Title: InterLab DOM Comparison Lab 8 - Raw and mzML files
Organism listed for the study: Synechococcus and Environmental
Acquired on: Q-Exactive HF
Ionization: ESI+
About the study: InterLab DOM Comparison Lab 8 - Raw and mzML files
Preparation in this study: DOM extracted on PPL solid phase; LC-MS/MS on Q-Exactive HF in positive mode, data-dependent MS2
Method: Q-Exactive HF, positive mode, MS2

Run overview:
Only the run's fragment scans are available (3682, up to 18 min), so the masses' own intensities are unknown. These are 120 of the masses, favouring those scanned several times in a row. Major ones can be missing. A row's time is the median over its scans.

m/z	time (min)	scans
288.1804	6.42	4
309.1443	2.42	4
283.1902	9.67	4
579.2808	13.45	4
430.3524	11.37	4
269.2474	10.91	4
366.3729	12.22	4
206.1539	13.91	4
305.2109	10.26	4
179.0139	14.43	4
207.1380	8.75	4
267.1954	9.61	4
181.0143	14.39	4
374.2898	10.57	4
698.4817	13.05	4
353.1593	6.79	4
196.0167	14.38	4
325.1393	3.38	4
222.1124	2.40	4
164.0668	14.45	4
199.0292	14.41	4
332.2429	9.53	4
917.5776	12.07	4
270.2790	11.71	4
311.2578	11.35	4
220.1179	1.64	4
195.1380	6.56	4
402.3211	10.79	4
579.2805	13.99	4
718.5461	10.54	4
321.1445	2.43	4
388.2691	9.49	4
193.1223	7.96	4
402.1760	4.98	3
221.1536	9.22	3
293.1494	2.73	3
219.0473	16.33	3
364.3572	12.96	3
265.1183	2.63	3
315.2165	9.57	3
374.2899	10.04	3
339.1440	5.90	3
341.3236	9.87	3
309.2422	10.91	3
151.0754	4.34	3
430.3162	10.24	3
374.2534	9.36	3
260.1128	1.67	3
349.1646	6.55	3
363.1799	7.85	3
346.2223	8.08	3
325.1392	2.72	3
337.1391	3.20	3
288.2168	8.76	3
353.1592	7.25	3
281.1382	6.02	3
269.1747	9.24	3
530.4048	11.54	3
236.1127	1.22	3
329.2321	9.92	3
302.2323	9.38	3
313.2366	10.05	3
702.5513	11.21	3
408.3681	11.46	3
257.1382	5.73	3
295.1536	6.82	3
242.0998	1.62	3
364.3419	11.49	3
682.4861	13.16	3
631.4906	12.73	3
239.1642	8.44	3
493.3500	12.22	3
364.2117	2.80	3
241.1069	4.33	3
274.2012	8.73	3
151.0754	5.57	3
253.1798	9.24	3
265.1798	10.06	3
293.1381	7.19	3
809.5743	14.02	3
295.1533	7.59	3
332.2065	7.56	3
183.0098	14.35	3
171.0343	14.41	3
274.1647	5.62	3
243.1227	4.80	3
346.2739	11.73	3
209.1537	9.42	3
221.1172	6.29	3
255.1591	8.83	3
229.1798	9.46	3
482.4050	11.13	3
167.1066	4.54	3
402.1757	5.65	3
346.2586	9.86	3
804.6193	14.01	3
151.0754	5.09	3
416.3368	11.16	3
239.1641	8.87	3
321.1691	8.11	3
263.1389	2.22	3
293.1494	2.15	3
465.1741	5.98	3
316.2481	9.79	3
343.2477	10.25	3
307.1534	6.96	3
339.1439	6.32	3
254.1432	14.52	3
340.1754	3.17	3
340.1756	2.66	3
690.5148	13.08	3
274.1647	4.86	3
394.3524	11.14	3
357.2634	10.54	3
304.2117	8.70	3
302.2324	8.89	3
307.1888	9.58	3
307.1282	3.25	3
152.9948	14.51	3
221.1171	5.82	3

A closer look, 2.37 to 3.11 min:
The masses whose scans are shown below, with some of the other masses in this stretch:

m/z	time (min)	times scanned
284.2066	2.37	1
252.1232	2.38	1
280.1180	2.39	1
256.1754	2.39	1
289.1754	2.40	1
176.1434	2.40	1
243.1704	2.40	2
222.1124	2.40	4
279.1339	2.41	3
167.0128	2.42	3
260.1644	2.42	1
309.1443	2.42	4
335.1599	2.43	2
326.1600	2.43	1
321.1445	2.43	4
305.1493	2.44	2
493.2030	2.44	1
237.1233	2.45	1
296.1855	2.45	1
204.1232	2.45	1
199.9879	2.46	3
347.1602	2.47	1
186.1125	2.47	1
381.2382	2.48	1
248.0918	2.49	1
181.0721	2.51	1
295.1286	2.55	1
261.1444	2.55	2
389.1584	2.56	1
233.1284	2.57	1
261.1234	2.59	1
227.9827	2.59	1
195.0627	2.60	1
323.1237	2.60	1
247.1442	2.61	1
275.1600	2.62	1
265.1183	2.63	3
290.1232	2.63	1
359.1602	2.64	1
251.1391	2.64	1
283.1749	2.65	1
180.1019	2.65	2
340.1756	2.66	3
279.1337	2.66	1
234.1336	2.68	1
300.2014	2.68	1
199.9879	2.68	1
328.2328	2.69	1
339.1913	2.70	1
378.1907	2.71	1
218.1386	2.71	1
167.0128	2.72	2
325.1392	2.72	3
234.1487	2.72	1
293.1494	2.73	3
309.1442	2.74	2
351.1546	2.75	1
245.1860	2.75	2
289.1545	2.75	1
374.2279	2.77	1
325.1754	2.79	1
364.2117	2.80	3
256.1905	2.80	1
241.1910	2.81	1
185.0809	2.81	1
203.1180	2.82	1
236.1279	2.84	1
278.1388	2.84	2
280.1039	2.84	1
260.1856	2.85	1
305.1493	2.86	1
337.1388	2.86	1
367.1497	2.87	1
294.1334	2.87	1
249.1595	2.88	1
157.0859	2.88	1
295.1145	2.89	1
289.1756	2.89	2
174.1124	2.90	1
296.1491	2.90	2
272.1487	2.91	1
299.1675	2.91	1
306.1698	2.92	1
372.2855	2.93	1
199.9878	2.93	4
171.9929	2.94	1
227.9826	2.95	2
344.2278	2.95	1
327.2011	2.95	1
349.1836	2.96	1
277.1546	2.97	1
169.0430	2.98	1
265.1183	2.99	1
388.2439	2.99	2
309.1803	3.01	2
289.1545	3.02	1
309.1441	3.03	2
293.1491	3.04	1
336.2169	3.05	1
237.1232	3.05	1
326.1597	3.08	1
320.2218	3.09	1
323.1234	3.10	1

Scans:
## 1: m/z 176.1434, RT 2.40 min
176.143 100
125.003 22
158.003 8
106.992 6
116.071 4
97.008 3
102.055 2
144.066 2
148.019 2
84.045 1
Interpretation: No confident match or formula.

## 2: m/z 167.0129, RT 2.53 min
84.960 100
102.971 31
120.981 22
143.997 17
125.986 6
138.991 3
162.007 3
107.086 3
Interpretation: Likely inorganic or metal-containing ion.

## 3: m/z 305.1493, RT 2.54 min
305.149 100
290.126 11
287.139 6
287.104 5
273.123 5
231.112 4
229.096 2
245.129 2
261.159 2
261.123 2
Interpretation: C16H21N2O4+; most likely C16H20N2O4 as [M+H]+. No structure assigned.
Annotated peaks: 305.149 = precursor; 290.126 = C15H18N2O4+•; 287.139 = C16H19N2O3+; 273.123 = C15H17N2O3+; 261.159 = C15H21N2O2+; 261.123 = C14H17N2O3+; 245.129 = C14H17N2O2+; 231.112 = C13H15N2O2+

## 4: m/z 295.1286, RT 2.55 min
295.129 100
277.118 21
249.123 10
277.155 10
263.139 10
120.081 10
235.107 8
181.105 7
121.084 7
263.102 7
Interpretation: C14H19N2O5+; most likely C14H18N2O5 as [M+H]+. No structure assigned.

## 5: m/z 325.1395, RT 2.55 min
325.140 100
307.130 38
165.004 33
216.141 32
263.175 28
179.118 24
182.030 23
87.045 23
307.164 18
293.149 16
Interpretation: C15H21N2O6+; most likely C15H20N2O6 as [M+H]+. No structure assigned.

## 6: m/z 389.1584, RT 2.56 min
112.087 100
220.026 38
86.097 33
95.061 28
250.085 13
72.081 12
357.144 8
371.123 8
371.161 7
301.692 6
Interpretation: Low-mass fragments fit 112.087 C5H10N3+, 95.061 C5H7N2+, 86.097 C5H12N+, 72.081 C4H10N+. Possible markers: 86.097 (leucine or isoleucine immonium).

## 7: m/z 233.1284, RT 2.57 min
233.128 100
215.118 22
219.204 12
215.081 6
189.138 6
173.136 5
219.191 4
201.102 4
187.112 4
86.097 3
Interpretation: Ion formula C13H17N2O2+; adduct and structure open. This scan alone may not settle the call.

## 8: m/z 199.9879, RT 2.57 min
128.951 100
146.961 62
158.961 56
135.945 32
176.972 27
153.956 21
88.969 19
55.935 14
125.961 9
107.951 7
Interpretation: Likely inorganic or metal-containing ion.

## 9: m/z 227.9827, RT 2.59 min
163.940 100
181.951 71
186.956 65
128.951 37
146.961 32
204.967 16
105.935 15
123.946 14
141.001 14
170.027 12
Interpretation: Likely inorganic or metal-containing ion.

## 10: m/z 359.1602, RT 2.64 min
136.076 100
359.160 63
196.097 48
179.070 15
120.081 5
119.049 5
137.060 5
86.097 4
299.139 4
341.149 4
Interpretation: [M+H]+ of C19H22N2O5; a weak lead is COC(=O)C(Cc1ccc(O)cc1)NC(=O)C(N)Cc1ccc(O)cc1 or something close to it.
Annotated peaks: 359.160 = precursor; 299.139 = C17H19N2O3+; 196.097 = C10H14NO3+; 179.070 = C10H11O3+; 137.060 = C8H9O2+; 136.076 = C8H10NO+; 120.081 = C8H10N+; 119.049 = C8H7O+; 86.097 = C5H12N+

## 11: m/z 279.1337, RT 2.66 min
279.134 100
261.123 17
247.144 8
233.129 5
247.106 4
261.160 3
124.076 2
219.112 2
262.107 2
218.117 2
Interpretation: Best ion formula, uncertain: C14H19N2O4+. Possibly formed in the source.

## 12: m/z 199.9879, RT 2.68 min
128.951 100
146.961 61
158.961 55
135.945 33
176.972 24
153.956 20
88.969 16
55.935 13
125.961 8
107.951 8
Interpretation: Likely inorganic or metal-containing ion.

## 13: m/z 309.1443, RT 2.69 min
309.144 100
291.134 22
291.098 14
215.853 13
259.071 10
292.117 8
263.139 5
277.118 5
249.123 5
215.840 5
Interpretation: C15H21N2O5+; most likely C15H20N2O5 as [M+H]+. No structure assigned.

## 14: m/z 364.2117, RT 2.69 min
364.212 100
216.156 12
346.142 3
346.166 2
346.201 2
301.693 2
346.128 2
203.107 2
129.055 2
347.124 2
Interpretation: Ion formula C20H30NO5+; adduct and structure open. This scan alone may not settle the call.

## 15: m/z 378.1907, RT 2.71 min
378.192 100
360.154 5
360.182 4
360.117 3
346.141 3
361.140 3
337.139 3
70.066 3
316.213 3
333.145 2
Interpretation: Low-mass fragments fit 70.066 C4H8N+. Possible markers: 70.066 (proline immonium).

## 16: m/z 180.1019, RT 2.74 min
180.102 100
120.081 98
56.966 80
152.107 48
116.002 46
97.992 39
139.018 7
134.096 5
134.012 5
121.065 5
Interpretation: C10H14NO2+; most likely C10H13NO2 as [M+H]+. No structure assigned.

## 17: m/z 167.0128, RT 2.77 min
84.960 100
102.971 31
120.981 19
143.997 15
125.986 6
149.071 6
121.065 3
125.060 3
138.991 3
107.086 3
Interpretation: Likely inorganic or metal-containing ion.

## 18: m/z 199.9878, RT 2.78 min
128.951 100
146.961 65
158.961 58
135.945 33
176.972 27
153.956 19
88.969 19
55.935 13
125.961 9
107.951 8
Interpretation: Likely inorganic or metal-containing ion.

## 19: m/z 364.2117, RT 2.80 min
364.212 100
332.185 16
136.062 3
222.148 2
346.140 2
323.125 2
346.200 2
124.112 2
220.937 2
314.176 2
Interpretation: C20H30NO5+; most likely C20H29NO5 as [M+H]+. No structure assigned.
Annotated peaks: 364.212 = precursor; 332.185 = C19H26NO4+; 314.176 = C19H24NO3+; 222.148 = C13H20NO2+; 124.112 = C8H14N+

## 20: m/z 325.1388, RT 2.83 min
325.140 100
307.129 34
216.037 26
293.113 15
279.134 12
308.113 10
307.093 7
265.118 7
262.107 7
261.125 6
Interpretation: C15H21N2O6+; most likely C15H20N2O6 as [M+H]+. No structure assigned.
Annotated peaks: 325.140 = precursor; 308.113 = C15H18NO6+; 307.129 = C15H19N2O5+; 293.113 = C14H17N2O5+; 279.134 = C14H19N2O4+; 265.118 = C13H17N2O4+; 262.107 = C14H16NO4+; 261.125 = C14H17N2O3+

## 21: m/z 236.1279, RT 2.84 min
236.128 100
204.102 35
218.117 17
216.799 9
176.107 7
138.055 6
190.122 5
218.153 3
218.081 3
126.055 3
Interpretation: C13H18NO3+; most likely C13H17NO3 as [M+H]+. No structure assigned.
Annotated peaks: 236.128 = precursor; 218.117 = C13H16NO2+; 204.102 = C12H14NO2+; 190.122 = C12H16NO+; 176.107 = C11H14NO+; 138.055 = C7H8NO2+; 126.055 = C6H8NO2+

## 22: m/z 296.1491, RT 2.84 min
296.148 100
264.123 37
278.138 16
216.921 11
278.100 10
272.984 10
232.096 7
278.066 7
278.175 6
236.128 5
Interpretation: Ion formula C15H22NO5+; adduct and structure open. This scan alone may not settle the call.

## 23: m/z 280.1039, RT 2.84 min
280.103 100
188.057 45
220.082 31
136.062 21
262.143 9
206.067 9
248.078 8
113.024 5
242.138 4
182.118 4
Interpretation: C11H14N5O4+; most likely C11H13N5O4 as [M+H]+. No structure assigned.
Annotated peaks: 280.103 = precursor; 248.078 = C10H10N5O3+; 206.067 = C8H8N5O2+; 188.057 = C8H6N5O+; 136.062 = C5H6N5+; 113.024 = C5H5O3+
Chance of each structure for C11H13N5O4 [M+H]+: COC(=O)CC(Nc1ncnc2nc[nH]c12)C(=O)OC (in silico): 0.17; none of these: 0.83

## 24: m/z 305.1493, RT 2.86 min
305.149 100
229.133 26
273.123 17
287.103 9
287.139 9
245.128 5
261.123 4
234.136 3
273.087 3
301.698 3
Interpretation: Ion formula C16H21N2O4+; adduct and structure open.
Annotated peaks: 305.149 = precursor; 287.139 = C16H19N2O3+; 273.123 = C15H17N2O3+; 261.123 = C14H17N2O3+; 245.128 = C14H17N2O2+; 229.133 = C14H17N2O+

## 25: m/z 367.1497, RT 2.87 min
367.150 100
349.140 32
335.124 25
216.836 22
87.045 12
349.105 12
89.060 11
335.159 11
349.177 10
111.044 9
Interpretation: C17H23N2O7+; most likely C17H22N2O7 as [M+H]+. No structure assigned.
Annotated peaks: 367.150 = precursor; 349.140 = C17H21N2O6+; 335.124 = C16H19N2O6+; 111.044 = C6H7O2+; 89.060 = C4H9O2+; 87.045 = C4H7O2+

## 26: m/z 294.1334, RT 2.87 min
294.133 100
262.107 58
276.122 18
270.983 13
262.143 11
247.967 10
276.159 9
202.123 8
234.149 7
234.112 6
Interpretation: Ion formula C15H20NO5+; adduct and structure open.
Annotated peaks: 294.133 = precursor; 262.107 = C14H16NO4+; 234.112 = C13H16NO3+; 202.123 = C13H16NO+

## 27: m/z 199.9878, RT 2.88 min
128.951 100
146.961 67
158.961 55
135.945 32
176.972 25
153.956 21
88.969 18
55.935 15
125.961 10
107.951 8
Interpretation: Likely inorganic or metal-containing ion.

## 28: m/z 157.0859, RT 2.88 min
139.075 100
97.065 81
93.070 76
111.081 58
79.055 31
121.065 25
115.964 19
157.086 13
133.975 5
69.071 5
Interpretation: Ion formula C8H13O3+; adduct and structure open.
Annotated peaks: 157.086 = precursor; 139.075 = C8H11O2+; 121.065 = C8H9O+; 111.081 = C7H11O+; 97.065 = C6H9O+; 93.070 = C7H9+; 79.055 = C6H7+; 69.071 = C5H9+

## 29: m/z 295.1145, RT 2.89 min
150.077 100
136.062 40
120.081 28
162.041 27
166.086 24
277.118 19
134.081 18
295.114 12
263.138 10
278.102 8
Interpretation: C11H15N6O4+; most likely C11H14N6O4 as [M+H]+. No structure assigned.
Annotated peaks: 295.114 = precursor; 162.041 = C6H4N5O+; 150.077 = C6H8N5+; 136.062 = C5H6N5+; 134.081 = C5H12NO3+; 120.081 = C8H10N+
Chance of each structure for C11H14N6O4 [M+H]+: NC(=O)Nc1ncnc2c1ncn2C1CC(O)C(CO)O1: 0.23; none of these: 0.77

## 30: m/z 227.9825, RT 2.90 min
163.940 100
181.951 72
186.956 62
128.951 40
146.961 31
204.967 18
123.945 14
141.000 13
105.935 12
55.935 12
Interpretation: Likely inorganic or metal-containing ion.

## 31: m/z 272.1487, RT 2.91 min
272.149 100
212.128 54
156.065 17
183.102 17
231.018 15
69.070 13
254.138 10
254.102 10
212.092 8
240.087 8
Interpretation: C13H22NO5+; most likely C13H21NO5 as [M+H]+. No structure assigned.
Annotated peaks: 272.149 = precursor; 212.128 = C11H18NO3+; 212.092 = C10H14NO4+; 183.102 = C10H15O3+; 156.065 = C7H10NO3+; 69.070 = C5H9+

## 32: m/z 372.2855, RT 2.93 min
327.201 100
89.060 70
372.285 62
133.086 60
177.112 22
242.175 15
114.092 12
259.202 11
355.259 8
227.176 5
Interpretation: Best ion formula, uncertain: C19H38N3O4+.
Annotated peaks: 372.285 = precursor; 259.202 = C13H27N2O3+; 242.175 = C13H24NO3+; 227.176 = C12H23N2O2+; 114.092 = C6H12NO+

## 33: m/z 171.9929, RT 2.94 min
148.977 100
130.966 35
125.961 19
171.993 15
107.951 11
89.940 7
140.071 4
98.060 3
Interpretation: Likely inorganic or metal-containing ion.

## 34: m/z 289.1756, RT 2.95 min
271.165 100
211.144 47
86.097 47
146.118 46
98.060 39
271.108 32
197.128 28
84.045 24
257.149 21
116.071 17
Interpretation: Appears at about the same time as scan 31, and the two masses fit one molecule, C13H21NO5, as [M+H]+ there and [M+NH4]+ here. The ion is then C13H25N2O5+.
Annotated peaks: 271.165 = C13H23N2O4+; 257.149 = C12H21N2O4+; 211.144 = C11H19N2O2+; 197.128 = C10H17N2O2+; 146.118 = C7H16NO2+; 116.071 = C5H10NO2+; 98.060 = C5H8NO+; 86.097 = C5H12N+; 84.045 = C4H6NO+
Chance of each structure for C13H24N2O5 [M+H]+: COC(=O)CCC(N)C(=O)NC(CC(C)C)C(=O)OC (in silico): 0.13; none of these: 0.87

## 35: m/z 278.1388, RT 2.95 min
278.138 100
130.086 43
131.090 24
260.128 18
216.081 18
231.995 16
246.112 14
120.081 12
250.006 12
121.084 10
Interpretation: C15H20NO4+; most likely C15H19NO4 as [M+H]+. No structure assigned.

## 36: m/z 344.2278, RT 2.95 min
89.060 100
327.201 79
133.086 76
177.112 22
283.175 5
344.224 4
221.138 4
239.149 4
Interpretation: [M+NH4]+ of C14H30O8: heptaethylene glycol, OCCOCCOCCOCCOCCOCCOCCO.
Annotated peaks: 327.201 = C14H31O8+; 283.175 = C12H27O7+ (piece *OCCOCCOCCOCCOCCOCCO); 177.112 = C8H17O4+ (piece *CCOCCOCCOCCO); 133.086 = C6H13O3+ (piece *CCOCCOCCO); 89.060 = C4H9O2+ (piece *CCOCCO)
Chance of each structure for C14H30O8 [M+NH4]+: heptaethylene glycol, OCCOCCOCCOCCOCCOCCOCCO: 0.96; none of these: 0.04

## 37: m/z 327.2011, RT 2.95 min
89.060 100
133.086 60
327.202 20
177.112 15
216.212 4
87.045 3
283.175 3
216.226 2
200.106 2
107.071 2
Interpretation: Comes out with scan 36, and the two masses fit one molecule, C14H30O8, as [M+NH4]+ there and [M+H]+ here. So this ion is probably C14H31O8+.
Annotated peaks: 327.202 = precursor; 177.112 = C8H17O4+; 133.086 = C6H13O3+; 89.060 = C4H9O2+

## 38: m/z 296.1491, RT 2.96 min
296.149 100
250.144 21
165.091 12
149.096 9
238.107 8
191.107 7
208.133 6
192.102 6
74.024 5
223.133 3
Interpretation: C15H22NO5+; most likely C15H21NO5 as [M+H]+. No structure assigned.
Annotated peaks: 296.149 = precursor; 250.144 = C14H20NO3+; 238.107 = C12H16NO4+; 223.133 = C13H19O3+; 208.133 = C12H18NO2+; 192.102 = C11H14NO2+; 191.107 = C12H15O2+; 165.091 = C10H13O2+; 149.096 = C10H13O+; 74.024 = C2H4NO2+

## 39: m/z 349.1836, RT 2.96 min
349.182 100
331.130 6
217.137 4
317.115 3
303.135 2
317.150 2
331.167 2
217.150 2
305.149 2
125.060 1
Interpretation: Appears at about the same time as scan 36, and the two masses fit one molecule, C14H30O8, as [M+NH4]+ there and [M+Na]+ here. That would make the ion C14H30NaO8+.

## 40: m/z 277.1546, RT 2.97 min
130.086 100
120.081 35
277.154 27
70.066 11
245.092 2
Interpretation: C15H21N2O3+; most likely C15H20N2O3 as [M+H]+. No structure assigned.
Annotated peaks: 277.154 = precursor; 130.086 = C6H12NO2+; 120.081 = C8H10N+; 70.066 = C4H8N+
Chance of each structure for C15H20N2O3 [M+H]+: COC(=O)C1CCCN1C(=O)C(N)Cc1ccccc1 (in silico): 0.14; none of these: 0.86

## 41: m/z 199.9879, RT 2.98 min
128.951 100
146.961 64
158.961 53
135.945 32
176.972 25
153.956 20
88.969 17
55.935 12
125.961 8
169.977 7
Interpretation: Likely inorganic or metal-containing ion.

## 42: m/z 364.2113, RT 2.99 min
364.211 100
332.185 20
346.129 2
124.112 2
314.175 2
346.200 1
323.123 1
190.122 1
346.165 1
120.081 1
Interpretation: C20H30NO5+; most likely C20H29NO5 as [M+H]+. No structure assigned.
Annotated peaks: 364.211 = precursor; 332.185 = C19H26NO4+; 314.175 = C19H24NO3+; 124.112 = C8H14N+; 120.081 = C8H10N+

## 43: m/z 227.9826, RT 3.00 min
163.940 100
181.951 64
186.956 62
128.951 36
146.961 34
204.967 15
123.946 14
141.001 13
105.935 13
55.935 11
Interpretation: Likely inorganic or metal-containing ion.

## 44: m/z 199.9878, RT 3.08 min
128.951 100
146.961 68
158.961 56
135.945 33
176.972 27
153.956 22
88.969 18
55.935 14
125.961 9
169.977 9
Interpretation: Likely inorganic or metal-containing ion.

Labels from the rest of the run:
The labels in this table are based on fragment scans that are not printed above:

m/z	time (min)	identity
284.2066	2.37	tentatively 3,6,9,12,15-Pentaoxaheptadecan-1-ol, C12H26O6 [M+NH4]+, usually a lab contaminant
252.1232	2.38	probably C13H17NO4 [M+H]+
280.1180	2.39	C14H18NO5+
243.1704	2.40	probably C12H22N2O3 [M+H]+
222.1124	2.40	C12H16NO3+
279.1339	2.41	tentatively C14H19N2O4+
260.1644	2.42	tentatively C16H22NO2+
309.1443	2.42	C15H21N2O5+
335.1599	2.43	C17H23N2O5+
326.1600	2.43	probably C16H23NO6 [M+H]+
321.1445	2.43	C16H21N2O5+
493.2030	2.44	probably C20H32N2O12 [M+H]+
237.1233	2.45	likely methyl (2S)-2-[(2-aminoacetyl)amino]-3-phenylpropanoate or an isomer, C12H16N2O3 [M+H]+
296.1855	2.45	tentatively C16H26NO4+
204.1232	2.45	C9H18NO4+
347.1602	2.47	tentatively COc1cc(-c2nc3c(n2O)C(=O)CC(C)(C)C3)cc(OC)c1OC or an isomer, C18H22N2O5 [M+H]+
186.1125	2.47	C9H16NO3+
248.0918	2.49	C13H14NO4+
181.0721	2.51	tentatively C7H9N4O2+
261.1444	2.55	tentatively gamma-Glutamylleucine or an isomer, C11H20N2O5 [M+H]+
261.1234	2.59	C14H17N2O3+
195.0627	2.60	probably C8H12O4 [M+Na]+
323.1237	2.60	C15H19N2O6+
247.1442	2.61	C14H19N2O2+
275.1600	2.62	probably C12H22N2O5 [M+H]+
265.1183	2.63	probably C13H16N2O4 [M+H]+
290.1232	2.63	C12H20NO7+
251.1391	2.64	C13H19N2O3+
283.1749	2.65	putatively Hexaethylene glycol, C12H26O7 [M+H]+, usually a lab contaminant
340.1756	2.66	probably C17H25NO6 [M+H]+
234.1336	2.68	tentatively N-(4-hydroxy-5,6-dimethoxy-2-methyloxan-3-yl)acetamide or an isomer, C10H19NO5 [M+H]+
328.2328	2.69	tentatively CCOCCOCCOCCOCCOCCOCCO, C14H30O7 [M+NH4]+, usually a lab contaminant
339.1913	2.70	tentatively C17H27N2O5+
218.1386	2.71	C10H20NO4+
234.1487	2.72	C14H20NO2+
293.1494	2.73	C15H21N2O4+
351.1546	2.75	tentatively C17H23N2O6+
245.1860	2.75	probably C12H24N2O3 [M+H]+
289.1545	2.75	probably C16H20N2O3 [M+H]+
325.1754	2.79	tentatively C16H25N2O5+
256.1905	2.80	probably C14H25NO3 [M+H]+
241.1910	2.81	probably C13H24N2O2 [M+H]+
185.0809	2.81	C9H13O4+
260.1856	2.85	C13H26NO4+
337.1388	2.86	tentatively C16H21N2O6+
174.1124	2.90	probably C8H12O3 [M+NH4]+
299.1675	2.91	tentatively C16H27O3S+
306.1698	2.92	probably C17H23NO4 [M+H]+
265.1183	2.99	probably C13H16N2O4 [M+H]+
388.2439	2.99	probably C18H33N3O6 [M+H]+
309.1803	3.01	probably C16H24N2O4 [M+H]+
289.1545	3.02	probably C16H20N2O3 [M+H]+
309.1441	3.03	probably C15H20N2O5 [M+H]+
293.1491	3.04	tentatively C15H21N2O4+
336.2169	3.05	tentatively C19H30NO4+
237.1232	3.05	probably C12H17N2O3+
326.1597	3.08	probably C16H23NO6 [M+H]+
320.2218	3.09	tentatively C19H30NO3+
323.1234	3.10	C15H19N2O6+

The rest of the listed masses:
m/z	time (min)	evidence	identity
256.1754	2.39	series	likely a PEG-type polymer or detergent, one of a series with steps of C2H4O
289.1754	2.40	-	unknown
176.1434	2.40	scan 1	unknown
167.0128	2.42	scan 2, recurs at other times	probably an inorganic or metal-containing ion (perhaps background, or a peak's tail)
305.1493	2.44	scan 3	probably C16H20N2O4 [M+H]+
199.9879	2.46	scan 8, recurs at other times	probably an inorganic or metal-containing ion (perhaps background, or a peak's tail)
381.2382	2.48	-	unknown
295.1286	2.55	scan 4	probably C14H18N2O5 [M+H]+
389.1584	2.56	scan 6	unknown
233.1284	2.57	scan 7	probably C13H17N2O2+
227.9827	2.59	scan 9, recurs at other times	probably an inorganic or metal-containing ion (perhaps background, or a peak's tail)
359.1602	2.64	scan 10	tentatively COC(=O)C(Cc1ccc(O)cc1)NC(=O)C(N)Cc1ccc(O)cc1 or an isomer, C19H22N2O5 [M+H]+
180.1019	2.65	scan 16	probably C10H13NO2 [M+H]+
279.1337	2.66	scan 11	tentatively C14H19N2O4+
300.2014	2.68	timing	probably [M+NH4]+ of the molecule that gives 283.1749 (putatively Hexaethylene glycol), usually a lab contaminant
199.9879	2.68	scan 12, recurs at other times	probably an inorganic or metal-containing ion (perhaps background, or a peak's tail)
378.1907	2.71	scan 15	unknown
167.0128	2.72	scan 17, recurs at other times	probably an inorganic or metal-containing ion (perhaps background, or a peak's tail)
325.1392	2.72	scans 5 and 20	probably C15H20N2O6 [M+H]+
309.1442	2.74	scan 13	probably C15H20N2O5 [M+H]+
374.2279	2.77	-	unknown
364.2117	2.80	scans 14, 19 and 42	probably C20H29NO5 [M+H]+
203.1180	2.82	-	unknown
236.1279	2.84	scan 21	probably C13H17NO3 [M+H]+
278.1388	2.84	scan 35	probably C15H19NO4 [M+H]+
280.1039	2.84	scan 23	probably C11H13N5O4 [M+H]+
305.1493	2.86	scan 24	C16H21N2O4+
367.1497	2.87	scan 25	probably C17H22N2O7 [M+H]+
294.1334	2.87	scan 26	C15H20NO5+
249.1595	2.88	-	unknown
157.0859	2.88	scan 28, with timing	probably [M+H]+ of the molecule that gives 174.1124 (C8H12O3)
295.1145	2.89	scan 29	probably C11H14N6O4 [M+H]+
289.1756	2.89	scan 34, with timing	probably [M+NH4]+ of the molecule that gives 272.1487 (C13H21NO5)
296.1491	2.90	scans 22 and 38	probably C15H21NO5 [M+H]+
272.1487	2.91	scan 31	probably C13H21NO5 [M+H]+
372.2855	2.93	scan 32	tentatively C19H38N3O4+
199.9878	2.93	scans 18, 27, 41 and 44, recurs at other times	probably an inorganic or metal-containing ion (perhaps background, or a peak's tail)
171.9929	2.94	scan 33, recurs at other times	probably an inorganic or metal-containing ion (perhaps background, or a peak's tail)
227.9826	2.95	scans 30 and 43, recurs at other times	probably an inorganic or metal-containing ion (perhaps background, or a peak's tail)
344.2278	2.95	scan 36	heptaethylene glycol, C14H30O8 [M+NH4]+, usually a lab contaminant
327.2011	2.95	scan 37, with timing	probably [M+H]+ of the molecule that gives 344.2278 (heptaethylene glycol), usually a lab contaminant
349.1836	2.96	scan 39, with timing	probably [M+Na]+ of the molecule that gives 344.2278 (heptaethylene glycol), usually a lab contaminant
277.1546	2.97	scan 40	probably C15H20N2O3 [M+H]+
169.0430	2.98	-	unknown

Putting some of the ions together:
- At 2.65 min, 2 masses probably come from one molecule, putatively Hexaethylene glycol (C12H26O7), usually a lab contaminant: 283.1749 [M+H]+ and 300.2014 [M+NH4]+.
- At 2.90 min, 2 masses probably come from one molecule, C8H12O3: 174.1124 [M+NH4]+ and 157.0859 [M+H]+.
- At 2.91 min, 2 masses probably come from one molecule, C13H21NO5: 272.1487 [M+H]+ and 289.1756 [M+NH4]+.
- At 2.95 min, 3 masses probably come from one molecule, heptaethylene glycol (C14H30O8), usually a lab contaminant: 344.2278 [M+NH4]+, 327.2011 [M+H]+ and 349.1836 [M+Na]+.